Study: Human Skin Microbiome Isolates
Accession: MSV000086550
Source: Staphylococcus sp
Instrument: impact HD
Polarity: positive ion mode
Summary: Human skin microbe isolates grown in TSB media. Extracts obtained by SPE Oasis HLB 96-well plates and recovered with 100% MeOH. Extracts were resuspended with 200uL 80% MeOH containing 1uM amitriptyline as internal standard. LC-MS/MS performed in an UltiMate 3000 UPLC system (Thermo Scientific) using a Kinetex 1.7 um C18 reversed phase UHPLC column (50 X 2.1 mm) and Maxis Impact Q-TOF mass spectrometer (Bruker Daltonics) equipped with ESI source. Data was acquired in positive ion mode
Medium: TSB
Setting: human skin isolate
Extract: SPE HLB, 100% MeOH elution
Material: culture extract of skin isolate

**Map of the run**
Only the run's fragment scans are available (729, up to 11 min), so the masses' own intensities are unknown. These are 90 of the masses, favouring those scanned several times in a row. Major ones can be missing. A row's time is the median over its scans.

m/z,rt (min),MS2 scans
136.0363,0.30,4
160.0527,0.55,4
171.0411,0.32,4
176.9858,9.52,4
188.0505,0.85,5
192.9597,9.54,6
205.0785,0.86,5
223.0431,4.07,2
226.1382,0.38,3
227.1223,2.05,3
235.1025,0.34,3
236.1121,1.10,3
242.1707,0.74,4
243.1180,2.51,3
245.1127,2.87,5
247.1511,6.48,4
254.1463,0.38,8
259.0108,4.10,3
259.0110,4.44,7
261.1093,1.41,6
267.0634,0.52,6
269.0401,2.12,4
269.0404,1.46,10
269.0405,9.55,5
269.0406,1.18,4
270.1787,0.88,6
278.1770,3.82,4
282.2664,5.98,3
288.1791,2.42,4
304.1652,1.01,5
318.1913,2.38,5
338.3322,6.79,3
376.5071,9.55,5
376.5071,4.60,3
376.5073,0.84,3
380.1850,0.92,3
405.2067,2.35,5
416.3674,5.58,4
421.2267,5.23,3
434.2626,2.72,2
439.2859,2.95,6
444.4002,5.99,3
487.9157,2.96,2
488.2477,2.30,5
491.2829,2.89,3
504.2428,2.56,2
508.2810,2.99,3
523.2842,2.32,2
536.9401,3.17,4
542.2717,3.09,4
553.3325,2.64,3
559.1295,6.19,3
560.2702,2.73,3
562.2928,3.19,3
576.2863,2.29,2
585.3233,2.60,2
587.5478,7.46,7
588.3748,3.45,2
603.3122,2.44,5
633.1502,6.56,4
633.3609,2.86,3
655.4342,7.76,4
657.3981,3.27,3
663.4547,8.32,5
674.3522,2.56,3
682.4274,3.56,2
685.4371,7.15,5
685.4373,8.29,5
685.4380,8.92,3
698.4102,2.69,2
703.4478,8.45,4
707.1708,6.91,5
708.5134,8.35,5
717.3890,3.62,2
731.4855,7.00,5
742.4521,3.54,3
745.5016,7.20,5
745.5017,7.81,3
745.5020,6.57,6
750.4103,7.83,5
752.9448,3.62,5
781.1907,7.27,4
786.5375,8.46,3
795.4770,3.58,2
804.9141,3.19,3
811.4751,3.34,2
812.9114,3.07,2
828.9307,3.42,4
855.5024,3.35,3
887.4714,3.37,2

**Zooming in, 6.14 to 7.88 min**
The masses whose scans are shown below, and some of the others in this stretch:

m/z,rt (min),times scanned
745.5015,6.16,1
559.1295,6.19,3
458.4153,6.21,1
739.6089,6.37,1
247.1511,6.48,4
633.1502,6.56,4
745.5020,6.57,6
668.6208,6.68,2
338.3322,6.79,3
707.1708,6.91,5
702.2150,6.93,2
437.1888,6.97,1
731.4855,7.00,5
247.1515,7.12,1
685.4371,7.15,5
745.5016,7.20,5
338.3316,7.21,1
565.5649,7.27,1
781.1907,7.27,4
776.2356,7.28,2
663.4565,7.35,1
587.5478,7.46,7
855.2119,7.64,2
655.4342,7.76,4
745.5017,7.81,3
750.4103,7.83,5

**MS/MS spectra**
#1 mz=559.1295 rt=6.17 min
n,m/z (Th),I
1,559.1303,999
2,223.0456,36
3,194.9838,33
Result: Best ion formula, uncertain: C26H25ClN6NaO3S+. A better scan would help confirm this.
Ranked candidates for C26H25ClN6O3S [M+Na]+:
N#CCCN(C1CCCC1)S(=O)(=O)c1ccc(Nc2ncc3c(n2)-c2ccc(Cl)cc2NC(=O)C3)cc1: 0.08
[C-]#[N+]CCN(C1CCCC1)S(=O)(=O)c1ccc(Nc2ncc3c(n2)-c2ccc(Cl)cc2NC(=O)C3)cc1: 0.03
other: 0.89

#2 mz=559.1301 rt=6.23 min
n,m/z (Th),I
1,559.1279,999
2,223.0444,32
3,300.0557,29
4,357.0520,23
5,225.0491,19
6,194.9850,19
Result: Best ion formula, uncertain: C26H25ClN6NaO3S+. A better scan would help confirm this.
Ranked candidates for C26H25ClN6O3S [M+Na]+:
N#CCCN(C1CCCC1)S(=O)(=O)c1ccc(Nc2ncc3c(n2)-c2ccc(Cl)cc2NC(=O)C3)cc1: 0.08
[C-]#[N+]CCN(C1CCCC1)S(=O)(=O)c1ccc(Nc2ncc3c(n2)-c2ccc(Cl)cc2NC(=O)C3)cc1: 0.03
other: 0.89

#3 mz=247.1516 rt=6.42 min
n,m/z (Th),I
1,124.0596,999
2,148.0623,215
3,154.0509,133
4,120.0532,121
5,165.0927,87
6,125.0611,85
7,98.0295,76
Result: Not annotated.

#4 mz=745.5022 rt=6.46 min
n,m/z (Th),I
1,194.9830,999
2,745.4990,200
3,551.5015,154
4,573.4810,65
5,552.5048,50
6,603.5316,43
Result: Best ion formula, uncertain: C38H75NaO10P+. This ion alone may not settle the call.

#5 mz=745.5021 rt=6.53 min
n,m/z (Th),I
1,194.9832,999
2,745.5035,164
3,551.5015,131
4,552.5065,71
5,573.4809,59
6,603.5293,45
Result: Best ion formula, uncertain: C38H75NaO10P+. This ion alone may not settle the call.

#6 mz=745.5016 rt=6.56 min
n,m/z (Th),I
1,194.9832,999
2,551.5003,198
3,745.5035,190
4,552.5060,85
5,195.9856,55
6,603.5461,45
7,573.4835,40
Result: Best ion formula, uncertain: C38H75NaO10P+. This ion alone may not settle the call.

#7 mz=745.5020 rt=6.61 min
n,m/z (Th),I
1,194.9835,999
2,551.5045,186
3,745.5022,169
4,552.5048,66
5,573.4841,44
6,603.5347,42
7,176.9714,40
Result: Best ion formula, uncertain: C38H75NaO10P+.
Peaks:
551.5045 = C35H67O4+
573.4841 = C35H66NaO4+
745.5022 = precursor

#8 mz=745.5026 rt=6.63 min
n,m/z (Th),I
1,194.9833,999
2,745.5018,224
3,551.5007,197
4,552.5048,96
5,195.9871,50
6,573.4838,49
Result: Best ion formula, uncertain: C40H74O10P+.

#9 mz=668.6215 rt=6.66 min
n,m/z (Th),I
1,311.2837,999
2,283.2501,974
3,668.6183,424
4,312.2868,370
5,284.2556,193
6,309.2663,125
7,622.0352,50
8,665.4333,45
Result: Best ion formula, uncertain: C41H82NO5+. A better scan would help confirm this.

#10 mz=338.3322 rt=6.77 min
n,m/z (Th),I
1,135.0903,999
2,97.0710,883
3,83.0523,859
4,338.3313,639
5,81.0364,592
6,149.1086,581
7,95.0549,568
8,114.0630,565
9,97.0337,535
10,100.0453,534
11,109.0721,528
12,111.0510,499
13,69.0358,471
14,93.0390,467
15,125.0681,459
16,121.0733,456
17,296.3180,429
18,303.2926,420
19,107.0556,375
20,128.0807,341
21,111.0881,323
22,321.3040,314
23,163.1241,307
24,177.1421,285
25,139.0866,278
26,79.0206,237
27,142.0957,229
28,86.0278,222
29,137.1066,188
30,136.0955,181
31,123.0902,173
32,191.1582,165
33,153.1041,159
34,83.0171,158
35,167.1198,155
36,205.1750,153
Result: Precursor loses NH3 to 321.3040.

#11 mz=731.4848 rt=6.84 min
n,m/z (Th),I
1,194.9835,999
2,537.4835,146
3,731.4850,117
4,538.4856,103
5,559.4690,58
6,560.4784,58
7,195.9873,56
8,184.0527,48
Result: Best ion formula, uncertain: C37H73NaO10P+.
Peaks:
537.4835 = C32H66NaO4+
559.4690 = C34H64NaO4+
731.4850 = precursor

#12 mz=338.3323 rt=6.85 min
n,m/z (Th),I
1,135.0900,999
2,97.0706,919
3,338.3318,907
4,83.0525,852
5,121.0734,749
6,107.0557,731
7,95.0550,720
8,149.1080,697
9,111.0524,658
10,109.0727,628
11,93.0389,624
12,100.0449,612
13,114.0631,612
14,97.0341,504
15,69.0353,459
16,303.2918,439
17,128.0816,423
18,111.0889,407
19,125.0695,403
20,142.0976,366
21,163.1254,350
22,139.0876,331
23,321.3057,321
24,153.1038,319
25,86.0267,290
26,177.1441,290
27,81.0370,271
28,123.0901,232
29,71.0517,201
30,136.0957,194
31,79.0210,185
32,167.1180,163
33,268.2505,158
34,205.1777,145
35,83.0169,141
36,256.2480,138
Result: Precursor loses NH3 to 321.3057. By mass alone: 128.0816 C5H10N3O+.

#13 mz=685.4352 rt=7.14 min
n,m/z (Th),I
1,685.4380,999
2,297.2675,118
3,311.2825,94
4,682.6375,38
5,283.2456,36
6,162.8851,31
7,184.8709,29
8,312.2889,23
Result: Best ion formula, uncertain: C37H67O7P2+. A better scan would help confirm this.

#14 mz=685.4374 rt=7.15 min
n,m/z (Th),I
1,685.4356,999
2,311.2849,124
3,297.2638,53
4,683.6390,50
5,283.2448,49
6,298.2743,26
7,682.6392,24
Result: Best ion formula, uncertain: C37H67O7P2+. A better scan would help confirm this.

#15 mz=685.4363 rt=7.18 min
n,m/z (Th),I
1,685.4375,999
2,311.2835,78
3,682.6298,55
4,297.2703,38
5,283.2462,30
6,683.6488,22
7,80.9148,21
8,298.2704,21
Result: Best ion formula, uncertain: C37H67O7P2+. A better scan would help confirm this.

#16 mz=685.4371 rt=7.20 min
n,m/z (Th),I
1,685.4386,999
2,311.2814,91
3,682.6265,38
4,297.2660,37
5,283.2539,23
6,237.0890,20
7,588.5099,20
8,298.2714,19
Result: Best ion formula, uncertain: C37H67O7P2+. A better scan would help confirm this.

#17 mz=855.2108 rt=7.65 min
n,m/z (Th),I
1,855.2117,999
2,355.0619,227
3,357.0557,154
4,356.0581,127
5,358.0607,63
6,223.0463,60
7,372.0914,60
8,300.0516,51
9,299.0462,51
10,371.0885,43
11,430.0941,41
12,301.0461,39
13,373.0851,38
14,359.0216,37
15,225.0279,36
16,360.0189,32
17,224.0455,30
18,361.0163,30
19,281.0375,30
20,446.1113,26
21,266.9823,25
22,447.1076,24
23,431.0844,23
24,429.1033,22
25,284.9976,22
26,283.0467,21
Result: Best ion formula, uncertain: C42H40NaO18+. A better scan would help confirm this.
Peaks:
356.0581 = C11H16O13+•
359.0216 = C11H12NaO12+
361.0163 = C14H10NaO10+
371.0885 = C21H16NaO5+
429.1033 = C18H21O12+
446.1113 = C27H19NaO5+•
447.1076 = C25H19O8+
855.2117 = precursor

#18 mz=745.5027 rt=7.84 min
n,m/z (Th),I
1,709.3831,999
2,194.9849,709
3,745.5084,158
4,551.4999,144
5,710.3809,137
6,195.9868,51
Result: Best ion formula, uncertain: C40H74O10P+. This spectrum alone may not be enough to confirm it. Some main peaks are unassigned, so the spectrum may be mixed.

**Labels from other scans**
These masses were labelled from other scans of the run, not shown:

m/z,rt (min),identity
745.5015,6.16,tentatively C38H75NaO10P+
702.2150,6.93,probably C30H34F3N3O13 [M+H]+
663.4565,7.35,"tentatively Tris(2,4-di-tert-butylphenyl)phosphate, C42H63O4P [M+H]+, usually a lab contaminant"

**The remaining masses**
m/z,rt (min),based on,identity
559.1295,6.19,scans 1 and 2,tentatively C26H25ClN6NaO3S+
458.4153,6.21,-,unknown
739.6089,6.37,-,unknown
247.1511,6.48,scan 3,unknown
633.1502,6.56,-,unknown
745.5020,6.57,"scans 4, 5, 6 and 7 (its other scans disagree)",tentatively C38H75NaO10P+
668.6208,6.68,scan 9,tentatively C41H82NO5+
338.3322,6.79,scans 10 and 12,unknown
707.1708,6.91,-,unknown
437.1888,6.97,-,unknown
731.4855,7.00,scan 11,tentatively C37H73NaO10P+
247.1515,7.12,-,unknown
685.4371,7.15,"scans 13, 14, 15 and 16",tentatively C37H67O7P2+
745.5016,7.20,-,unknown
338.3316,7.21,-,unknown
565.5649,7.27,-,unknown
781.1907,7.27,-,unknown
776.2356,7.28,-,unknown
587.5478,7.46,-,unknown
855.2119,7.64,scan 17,tentatively C42H40NaO18+
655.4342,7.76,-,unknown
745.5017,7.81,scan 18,tentatively C40H74O10P+ (the spectrum may be mixed)
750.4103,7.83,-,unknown